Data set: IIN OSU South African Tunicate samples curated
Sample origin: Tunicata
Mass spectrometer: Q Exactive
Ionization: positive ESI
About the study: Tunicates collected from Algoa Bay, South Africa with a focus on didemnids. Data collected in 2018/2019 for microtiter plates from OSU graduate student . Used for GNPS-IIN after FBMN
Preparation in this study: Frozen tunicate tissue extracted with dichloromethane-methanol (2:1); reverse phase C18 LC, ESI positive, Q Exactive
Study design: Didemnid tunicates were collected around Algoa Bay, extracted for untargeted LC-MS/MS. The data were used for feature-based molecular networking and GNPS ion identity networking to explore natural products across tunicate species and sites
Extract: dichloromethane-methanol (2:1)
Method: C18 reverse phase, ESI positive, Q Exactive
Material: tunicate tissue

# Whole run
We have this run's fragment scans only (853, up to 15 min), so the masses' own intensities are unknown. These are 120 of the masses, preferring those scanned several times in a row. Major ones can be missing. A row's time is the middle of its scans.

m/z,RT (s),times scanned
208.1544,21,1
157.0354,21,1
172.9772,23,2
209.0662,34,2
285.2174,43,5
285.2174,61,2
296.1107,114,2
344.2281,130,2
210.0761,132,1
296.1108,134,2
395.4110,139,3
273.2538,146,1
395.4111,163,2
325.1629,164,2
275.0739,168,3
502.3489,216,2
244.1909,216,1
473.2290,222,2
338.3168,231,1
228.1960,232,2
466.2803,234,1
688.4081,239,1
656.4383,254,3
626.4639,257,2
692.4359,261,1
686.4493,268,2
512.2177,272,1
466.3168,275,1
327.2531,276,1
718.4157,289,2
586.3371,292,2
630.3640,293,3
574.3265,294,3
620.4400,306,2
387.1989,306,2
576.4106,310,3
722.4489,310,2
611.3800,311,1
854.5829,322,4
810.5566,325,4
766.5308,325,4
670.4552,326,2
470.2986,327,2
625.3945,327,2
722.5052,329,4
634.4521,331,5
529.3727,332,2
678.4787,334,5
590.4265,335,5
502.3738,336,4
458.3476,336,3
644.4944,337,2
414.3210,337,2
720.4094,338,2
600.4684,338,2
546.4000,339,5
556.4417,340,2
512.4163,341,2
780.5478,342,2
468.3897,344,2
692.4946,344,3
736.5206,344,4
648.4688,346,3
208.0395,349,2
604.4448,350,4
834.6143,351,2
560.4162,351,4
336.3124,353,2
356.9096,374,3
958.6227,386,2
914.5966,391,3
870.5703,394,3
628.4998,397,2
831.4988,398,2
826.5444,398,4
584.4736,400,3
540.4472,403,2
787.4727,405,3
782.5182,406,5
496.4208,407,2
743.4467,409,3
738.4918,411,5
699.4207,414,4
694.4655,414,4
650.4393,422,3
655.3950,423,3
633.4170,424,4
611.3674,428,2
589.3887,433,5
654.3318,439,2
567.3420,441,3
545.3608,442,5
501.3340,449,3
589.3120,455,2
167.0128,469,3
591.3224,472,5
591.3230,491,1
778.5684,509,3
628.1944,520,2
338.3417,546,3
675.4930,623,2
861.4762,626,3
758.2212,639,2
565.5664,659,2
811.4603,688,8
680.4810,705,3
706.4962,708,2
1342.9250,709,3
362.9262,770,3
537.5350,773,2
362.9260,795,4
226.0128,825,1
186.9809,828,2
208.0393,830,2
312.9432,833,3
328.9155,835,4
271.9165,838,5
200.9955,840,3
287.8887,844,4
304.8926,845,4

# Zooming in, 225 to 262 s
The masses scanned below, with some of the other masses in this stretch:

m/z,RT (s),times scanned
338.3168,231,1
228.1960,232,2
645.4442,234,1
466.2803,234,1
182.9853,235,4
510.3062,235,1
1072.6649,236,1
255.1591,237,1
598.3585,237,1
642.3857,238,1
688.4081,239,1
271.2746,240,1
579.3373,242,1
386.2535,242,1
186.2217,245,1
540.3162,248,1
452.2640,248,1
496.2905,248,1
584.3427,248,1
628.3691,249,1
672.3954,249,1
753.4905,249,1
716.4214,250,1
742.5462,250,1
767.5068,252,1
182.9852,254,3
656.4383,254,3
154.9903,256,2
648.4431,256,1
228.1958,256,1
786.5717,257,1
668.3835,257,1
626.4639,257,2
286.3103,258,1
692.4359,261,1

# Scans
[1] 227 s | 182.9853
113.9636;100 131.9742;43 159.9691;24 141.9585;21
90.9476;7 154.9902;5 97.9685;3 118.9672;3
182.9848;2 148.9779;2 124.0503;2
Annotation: Reads as inorganic or metal-containing ion.

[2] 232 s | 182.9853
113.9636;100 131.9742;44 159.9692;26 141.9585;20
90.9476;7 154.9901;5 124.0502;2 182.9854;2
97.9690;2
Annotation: Reads as inorganic or metal-containing ion.

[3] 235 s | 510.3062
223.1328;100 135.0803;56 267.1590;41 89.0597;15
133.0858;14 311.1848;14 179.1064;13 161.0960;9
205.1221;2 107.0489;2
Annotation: Ion C27H44NO8+, likely [M+NH4]+ of C27H40O8; structure open. Class: Benzene and substituted derivatives.
Annotated peaks: 135.0803: C9H11O+ | 161.0960: C11H13O+ | 179.1064: C11H15O2+ | 223.1328: C13H19O3+ | 267.1590: C15H23O4+ | 311.1848: C17H27O5+
Ranked candidates for C27H40O8 [M+NH4]+: 0.25 CC(C)(c1ccc(OCCOCCOCCO)cc1)c1ccc(OCCOCCOCCO)cc1 | 0.08 CC(C)(c1ccc(OCCOCCO)cc1)c1ccc(OCCOCCOCCOCCO)cc1 (in silico) | 0.04 CCC(c1ccc(OCCOCCOCCO)cc1)c1ccc(OCCOCCOCCO)cc1 | 0.63 not listed

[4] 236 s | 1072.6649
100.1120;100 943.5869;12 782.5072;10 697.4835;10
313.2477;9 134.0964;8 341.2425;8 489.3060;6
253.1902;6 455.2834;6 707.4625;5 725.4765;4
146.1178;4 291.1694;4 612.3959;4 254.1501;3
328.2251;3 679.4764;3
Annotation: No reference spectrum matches. No formula scored well. Low-mass fragments fit 134.0964 C9H12N+, 100.1120 C6H14N+.

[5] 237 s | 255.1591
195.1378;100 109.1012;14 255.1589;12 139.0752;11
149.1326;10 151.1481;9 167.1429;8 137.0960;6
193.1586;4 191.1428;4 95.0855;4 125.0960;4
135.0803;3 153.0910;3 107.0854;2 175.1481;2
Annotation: The ion is C14H23O4+.
Annotated peaks: 109.1012: C8H13+ | 137.0960: C9H13O+ | 139.0752: C8H11O2+ | 149.1326: C11H17+ | 151.1481: C11H19+ | 167.1429: C11H19O+ | 191.1428: C13H19O+ | 193.1586: C13H21O+ | 195.1378: C12H19O2+ | 255.1589: C14H23O4+ (precursor)

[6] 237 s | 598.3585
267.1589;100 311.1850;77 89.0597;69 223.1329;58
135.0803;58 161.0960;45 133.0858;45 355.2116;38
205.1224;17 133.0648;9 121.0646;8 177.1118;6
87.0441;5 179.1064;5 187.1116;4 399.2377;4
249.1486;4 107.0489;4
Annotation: [M+NH4]+ of C31H48O10; a weak lead is CC(C)(c1ccc(OCCOCCOCCOCCO)cc1)c1ccc(OCCOCCOCCOCCO)cc1 or something close to it. Class: Benzene and substituted derivatives.
Annotated peaks: 87.0441: C4H7O2+ | 89.0597: C4H9O2+ | 121.0646: C8H9O+ | 133.0648: C9H9O+ | 133.0858: C6H13O3+ | 135.0803: C9H11O+ | 161.0960: C11H13O+ | 177.1118: C8H17O4+ | 179.1064: C11H15O2+ | 187.1116: C13H15O+ | 205.1224: C13H17O2+ | 223.1329: C13H19O3+ | 267.1589: C15H23O4+ | 311.1850: C17H27O5+ | 355.2116: C19H31O6+ | 399.2377: C21H35O7+
Ranked candidates for C31H48O10 [M+NH4]+: 0.37 CC(C)(c1ccc(OCCOCCOCCOCCO)cc1)c1ccc(OCCOCCOCCOCCO)cc1 | 0.07 CCC(c1ccc(OCCOCCOCCOCCO)cc1)c1ccc(OCCOCCOCCOCCO)cc1 | 0.03 CC(C)(c1ccc(OCCOCCOCCO)cc1)c1ccc(OCCOCCOCCOCCO)c(CCO)c1 | 0.53 not listed

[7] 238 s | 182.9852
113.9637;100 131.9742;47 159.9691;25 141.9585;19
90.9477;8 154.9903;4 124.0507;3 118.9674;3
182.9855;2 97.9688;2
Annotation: Reads as inorganic or metal-containing ion.

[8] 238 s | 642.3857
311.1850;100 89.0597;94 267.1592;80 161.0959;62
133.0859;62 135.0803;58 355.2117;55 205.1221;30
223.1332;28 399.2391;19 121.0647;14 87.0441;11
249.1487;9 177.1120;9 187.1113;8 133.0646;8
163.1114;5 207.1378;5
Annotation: Ion C33H56NO11+, likely [M+NH4]+ of C33H52O11; structure open.
Annotated peaks: 87.0441: C4H7O2+ | 89.0597: C4H9O2+ | 121.0647: C8H9O+ | 133.0646: C9H9O+ | 133.0859: C6H13O3+ | 135.0803: C9H11O+ | 161.0959: C11H13O+ | 163.1114: C11H15O+ | 177.1120: C8H17O4+ | 187.1113: C13H15O+ | 205.1221: C13H17O2+ | 207.1378: C13H19O2+ | 223.1332: C13H19O3+ | 249.1487: C15H21O3+ | 267.1592: C15H23O4+ | 311.1850: C17H27O5+ | 355.2117: C19H31O6+ | 399.2391: C21H35O7+
Ranked candidates for C33H52O11 [M+NH4]+: 0.19 CC(C)(c1ccc(OCCOCCOCCOCCO)cc1)c1ccc(OCCOCCOCCOCCOCCO)cc1 (in silico) | 0.81 not listed

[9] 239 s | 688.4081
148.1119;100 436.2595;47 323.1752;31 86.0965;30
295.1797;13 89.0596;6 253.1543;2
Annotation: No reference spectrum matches. No formula scored well. Low-mass fragments fit 148.1119 C10H14N+, 89.0596 C4H9O2+, 86.0965 C5H12N+.

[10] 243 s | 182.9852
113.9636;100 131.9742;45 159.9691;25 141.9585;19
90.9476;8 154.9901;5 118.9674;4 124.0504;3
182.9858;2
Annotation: Reads as inorganic or metal-containing ion.

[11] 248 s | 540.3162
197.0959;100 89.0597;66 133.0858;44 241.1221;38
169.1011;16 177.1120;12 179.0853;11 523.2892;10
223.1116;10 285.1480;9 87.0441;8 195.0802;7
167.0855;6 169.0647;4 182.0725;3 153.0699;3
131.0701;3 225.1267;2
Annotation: Ion C28H46NO9+, likely [M+NH4]+ of C28H42O9; structure open.
Annotated peaks: 87.0441: C4H7O2+ | 89.0597: C4H9O2+ | 133.0858: C6H13O3+ | 167.0855: C13H11+ | 169.1011: C13H13+ | 177.1120: C8H17O4+ | 179.0853: C14H11+ | 195.0802: C14H11O+ | 197.0959: C14H13O+ | 223.1116: C16H15O+ | 241.1221: C16H17O2+ | 285.1480: C18H21O3+ | 523.2892: C28H43O9+
Ranked candidates for C28H42O9 [M+NH4]+: 0.11 OCCOCCOCCOCCOCCOCCOCCOCCOc1ccccc1-c1ccccc1 (in silico) | 0.03 OCCOCCOCCOCCOCCOCCOCCOCCOc1ccc(-c2ccccc2)cc1 (in silico) | 0.86 not listed

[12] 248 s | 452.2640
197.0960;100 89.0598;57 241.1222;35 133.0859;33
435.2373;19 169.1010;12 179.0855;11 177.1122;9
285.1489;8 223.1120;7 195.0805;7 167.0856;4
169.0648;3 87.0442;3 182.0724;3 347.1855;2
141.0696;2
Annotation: Ion C24H38NO7+, likely [M+NH4]+ of C24H34O7; structure open. Class: Phenol ethers.
Annotated peaks: 169.1010: C13H13+ | 179.0855: C14H11+ | 195.0805: C14H11O+ | 197.0960: C14H13O+ | 223.1120: C16H15O+ | 241.1222: C16H17O2+ | 435.2373: C24H35O7+
Ranked candidates for C24H34O7 [M+NH4]+: 0.15 OCCOCCOCCOCCOCCOCCOc1ccc(-c2ccccc2)cc1 | 0.05 OCCOCCOCCOCCOCCOCCOc1ccccc1-c1ccccc1 (in silico) | 0.80 not listed

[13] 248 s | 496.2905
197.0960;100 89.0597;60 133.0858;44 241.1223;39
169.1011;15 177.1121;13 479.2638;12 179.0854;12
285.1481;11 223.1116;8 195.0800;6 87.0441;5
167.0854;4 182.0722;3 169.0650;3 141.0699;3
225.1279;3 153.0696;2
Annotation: The ion is C26H42NO8+.
Annotated peaks: 87.0441: C4H7O2+ | 89.0597: C4H9O2+ | 133.0858: C6H13O3+ | 167.0854: C13H11+ | 169.1011: C13H13+ | 177.1121: C8H17O4+ | 179.0854: C14H11+ | 195.0800: C14H11O+ | 197.0960: C14H13O+ | 223.1116: C16H15O+ | 241.1223: C16H17O2+ | 479.2638: C26H39O8+

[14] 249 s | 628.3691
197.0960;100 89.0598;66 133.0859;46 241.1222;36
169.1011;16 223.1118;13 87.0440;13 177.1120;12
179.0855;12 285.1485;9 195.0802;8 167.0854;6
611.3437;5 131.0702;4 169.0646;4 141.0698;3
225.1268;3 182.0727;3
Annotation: Best ion formula, uncertain: C32H54NO11+.
Annotated peaks: 87.0440: C4H7O2+ | 89.0598: C4H9O2+ | 131.0702: C6H11O3+ | 133.0859: C6H13O3+ | 167.0854: C13H11+ | 169.1011: C13H13+ | 177.1120: C8H17O4+ | 179.0855: C14H11+ | 195.0802: C14H11O+ | 197.0960: C14H13O+ | 223.1118: C16H15O+ | 241.1222: C16H17O2+ | 285.1485: C18H21O3+ | 611.3437: C32H51O11+

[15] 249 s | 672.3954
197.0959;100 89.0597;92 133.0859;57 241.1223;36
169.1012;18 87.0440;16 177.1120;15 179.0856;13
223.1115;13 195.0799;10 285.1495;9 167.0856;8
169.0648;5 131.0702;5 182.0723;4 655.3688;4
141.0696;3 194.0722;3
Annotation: Ion C34H58NO12+, likely [M+NH4]+ of C34H54O12; structure open. Class: Phenol ethers.
Annotated peaks: 87.0440: C4H7O2+ | 89.0597: C4H9O2+ | 131.0702: C6H11O3+ | 133.0859: C6H13O3+ | 167.0856: C13H11+ | 169.0648: C12H9O+ | 169.1012: C13H13+ | 177.1120: C8H17O4+ | 179.0856: C14H11+ | 195.0799: C14H11O+ | 197.0959: C14H13O+ | 223.1115: C16H15O+ | 241.1223: C16H17O2+ | 285.1495: C18H21O3+
Ranked candidates for C34H54O12 [M+NH4]+: 0.05 OCCOCCOCCOCCOCCOCCOCCOCCOCCOCCOCCOc1ccccc1-c1ccccc1 (in silico) | 0.05 OCCOCCOCCOCCOCCOCCOCCOCCOCCOCCOCCOc1ccc(-c2ccccc2)cc1 (in silico) | 0.90 not listed

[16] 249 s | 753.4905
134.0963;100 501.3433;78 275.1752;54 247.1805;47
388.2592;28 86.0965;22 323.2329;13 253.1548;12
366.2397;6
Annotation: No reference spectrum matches. Ranked ion formulas (unconfirmed): C40H69N2O11+, score 0.29. Low-mass fragments fit 134.0963 C9H12N+, 86.0965 C5H12N+.

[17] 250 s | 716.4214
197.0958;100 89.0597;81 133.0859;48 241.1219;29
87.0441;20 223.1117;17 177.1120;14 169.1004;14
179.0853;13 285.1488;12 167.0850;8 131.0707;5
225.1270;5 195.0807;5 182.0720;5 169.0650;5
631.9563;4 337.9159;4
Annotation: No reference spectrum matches. Ranked ion formulas (unconfirmed): C36H62NO13+, score 0.59. If right, neutral C36H58O13, [M+NH4]+. If C36H62NO13+: fragments: 285.1488 C18H21O3+, 241.1219 C16H17O2+, 225.1270 C16H17O+, 223.1117 C16H15O+, 197.0958 C14H13O+, 195.0807 C14H11O+, 179.0853 C14H11+, 177.1120 C8H17O4+, 169.1004 C13H13+, 169.0650 C12H9O+, 167.0850 C13H11+, 133.0859 C6H13O3+, 131.0707 C6H11O3+, 89.0597 C4H9O2+, 87.0441 C4H7O2+.

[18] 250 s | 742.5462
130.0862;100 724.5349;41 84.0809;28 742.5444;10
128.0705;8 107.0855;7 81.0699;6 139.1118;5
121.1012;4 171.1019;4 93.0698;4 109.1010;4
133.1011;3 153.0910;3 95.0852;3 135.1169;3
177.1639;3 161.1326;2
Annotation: Formula C41H75NO10 ([M+H]+), rings plus double bonds: 5. No structure assigned.
Annotated peaks: 81.0699: C6H9+ | 84.0809: C5H10N+ | 107.0855: C8H11+ | 121.1012: C9H13+ | 128.0705: C6H10NO2+ | 130.0862: C6H12NO2+ | 139.1118: C9H15O+ | 724.5349: C41H74NO9+ | 742.5444: C41H76NO10+ (precursor)

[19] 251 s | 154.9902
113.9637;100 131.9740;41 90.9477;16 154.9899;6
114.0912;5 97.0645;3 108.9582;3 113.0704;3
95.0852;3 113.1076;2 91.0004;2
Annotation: Reads as inorganic or metal-containing ion.

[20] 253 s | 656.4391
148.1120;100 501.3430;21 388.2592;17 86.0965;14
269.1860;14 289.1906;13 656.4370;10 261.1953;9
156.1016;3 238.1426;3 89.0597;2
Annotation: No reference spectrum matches. No formula scored well. Low-mass fragments fit 148.1120 C10H14N+, 86.0965 C5H12N+.

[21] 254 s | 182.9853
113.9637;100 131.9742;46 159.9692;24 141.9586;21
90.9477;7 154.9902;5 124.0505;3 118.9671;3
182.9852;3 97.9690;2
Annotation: Reads as inorganic or metal-containing ion.

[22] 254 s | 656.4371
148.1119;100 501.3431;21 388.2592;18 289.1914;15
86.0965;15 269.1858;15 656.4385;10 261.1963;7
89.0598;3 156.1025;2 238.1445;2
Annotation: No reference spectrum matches. No formula scored well. Low-mass fragments fit 148.1119 C10H14N+, 86.0965 C5H12N+.

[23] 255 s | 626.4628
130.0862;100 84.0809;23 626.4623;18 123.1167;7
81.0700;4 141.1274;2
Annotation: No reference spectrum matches. Ranked ion formulas (unconfirmed): C35H64NO8+, score 0.82. If C35H64NO8+: fragment formulas: 123.1167 C9H15+, 81.0700 C6H9+.

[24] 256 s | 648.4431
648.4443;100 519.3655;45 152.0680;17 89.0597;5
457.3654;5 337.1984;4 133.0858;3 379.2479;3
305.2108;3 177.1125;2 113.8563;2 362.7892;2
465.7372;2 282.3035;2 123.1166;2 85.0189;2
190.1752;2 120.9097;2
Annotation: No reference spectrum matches. No formula scored well. Low-mass fragments fit 133.0858 C6H13O3+, 89.0597 C4H9O2+.

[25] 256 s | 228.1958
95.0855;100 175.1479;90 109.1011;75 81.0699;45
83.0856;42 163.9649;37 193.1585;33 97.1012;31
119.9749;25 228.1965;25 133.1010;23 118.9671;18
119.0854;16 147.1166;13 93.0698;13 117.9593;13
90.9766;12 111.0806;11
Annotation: The ion is C13H26NO2+. Class: Fatty Acyls.
Annotated peaks: 81.0699: C6H9+ | 83.0856: C6H11+ | 93.0698: C7H9+ | 95.0855: C7H11+ | 97.1012: C7H13+ | 109.1011: C8H13+ | 111.0806: C7H11O+ | 119.0854: C9H11+ | 133.1010: C10H13+ | 147.1166: C11H15+ | 175.1479: C13H19+ | 193.1585: C13H21O+ | 228.1965: C13H26NO2+ (precursor)

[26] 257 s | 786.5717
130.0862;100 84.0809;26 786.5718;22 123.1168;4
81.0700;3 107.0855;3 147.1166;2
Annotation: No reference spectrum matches. No formula scored well. Low-mass fragments fit 130.0862 C6H12NO2+, 84.0809 C5H10N+.

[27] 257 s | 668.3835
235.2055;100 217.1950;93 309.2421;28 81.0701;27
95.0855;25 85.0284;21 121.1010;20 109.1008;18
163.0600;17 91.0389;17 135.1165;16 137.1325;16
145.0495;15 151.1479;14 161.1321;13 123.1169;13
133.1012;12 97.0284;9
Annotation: Best ion formula, uncertain: C31H58NO14+.
Annotated peaks: 81.0701: C6H9+ | 85.0284: C4H5O2+ | 91.0389: C3H7O3+ | 95.0855: C7H11+ | 97.0284: C5H5O2+ | 109.1008: C8H13+ | 121.1010: C9H13+ | 123.1169: C9H15+ | 133.1012: C10H13+ | 135.1165: C10H15+ | 137.1325: C10H17+ | 145.0495: C6H9O4+ | 151.1479: C11H19+ | 161.1321: C12H17+ | 163.0600: C6H11O5+ | 217.1950: C16H25+ | 235.2055: C16H27O+ | 309.2421: C19H33O3+

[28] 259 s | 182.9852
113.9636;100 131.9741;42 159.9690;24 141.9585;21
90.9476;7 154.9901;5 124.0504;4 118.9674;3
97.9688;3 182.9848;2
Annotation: Reads as inorganic or metal-containing ion.

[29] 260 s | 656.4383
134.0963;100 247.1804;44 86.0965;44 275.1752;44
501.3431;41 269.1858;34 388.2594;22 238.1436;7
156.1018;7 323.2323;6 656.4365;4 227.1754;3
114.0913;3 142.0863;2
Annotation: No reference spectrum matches. No formula scored well. Low-mass fragments fit 156.1018 C8H14NO2+, 134.0963 C9H12N+, 86.0965 C5H12N+.

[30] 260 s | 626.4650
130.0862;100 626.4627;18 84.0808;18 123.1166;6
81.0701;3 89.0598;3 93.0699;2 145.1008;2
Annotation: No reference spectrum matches. Ranked ion formulas (unconfirmed): C35H64NO8+, score 0.21. Low-mass fragments fit 130.0862 C6H12NO2+, 123.1166 C9H15+, 84.0808 C5H10N+.

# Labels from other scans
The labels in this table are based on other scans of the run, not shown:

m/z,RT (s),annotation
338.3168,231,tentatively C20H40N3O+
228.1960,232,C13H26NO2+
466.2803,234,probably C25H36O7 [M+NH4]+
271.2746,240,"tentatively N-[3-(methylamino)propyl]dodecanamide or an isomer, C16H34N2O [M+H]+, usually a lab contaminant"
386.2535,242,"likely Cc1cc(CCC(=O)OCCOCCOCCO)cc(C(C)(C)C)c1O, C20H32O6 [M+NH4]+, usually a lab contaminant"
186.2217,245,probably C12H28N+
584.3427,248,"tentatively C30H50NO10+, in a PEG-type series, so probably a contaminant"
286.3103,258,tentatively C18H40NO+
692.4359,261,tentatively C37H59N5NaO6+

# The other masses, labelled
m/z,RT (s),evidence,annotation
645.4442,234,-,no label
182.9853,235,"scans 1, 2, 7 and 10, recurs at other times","probably an inorganic or metal-containing ion (perhaps background, or a peak's tail)"
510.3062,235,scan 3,probably C27H40O8 [M+NH4]+
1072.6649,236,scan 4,no label
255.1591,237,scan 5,C14H23O4+
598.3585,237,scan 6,"tentatively CC(C)(c1ccc(OCCOCCOCCOCCO)cc1)c1ccc(OCCOCCOCCOCCO)cc1 or an isomer, C31H48O10 [M+NH4]+, usually a lab contaminant"
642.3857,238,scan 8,probably C33H52O11 [M+NH4]+
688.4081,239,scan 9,no label
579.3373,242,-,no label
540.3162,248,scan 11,"probably C28H42O9 [M+NH4]+, in a PEG-type series, so probably a contaminant"
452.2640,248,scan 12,"probably C24H34O7 [M+NH4]+, in a PEG-type series, so probably a contaminant"
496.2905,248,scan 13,"C26H42NO8+, in a PEG-type series, so probably a contaminant"
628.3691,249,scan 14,"tentatively C32H54NO11+, in a PEG-type series, so probably a contaminant"
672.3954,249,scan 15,"probably C34H54O12 [M+NH4]+, in a PEG-type series, so probably a contaminant"
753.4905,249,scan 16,no label
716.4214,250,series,"probably a PEG-type polymer or detergent, one of a series with steps of C2H4O"
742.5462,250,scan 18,probably C41H75NO10 [M+H]+
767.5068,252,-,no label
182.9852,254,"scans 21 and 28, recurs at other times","probably an inorganic or metal-containing ion (perhaps background, or a peak's tail)"
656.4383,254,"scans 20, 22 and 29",no label
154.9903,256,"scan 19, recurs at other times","probably an inorganic or metal-containing ion (perhaps background, or a peak's tail)"
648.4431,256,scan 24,no label
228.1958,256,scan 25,C13H26NO2+
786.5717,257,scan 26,no label
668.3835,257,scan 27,tentatively C31H58NO14+
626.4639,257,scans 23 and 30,no label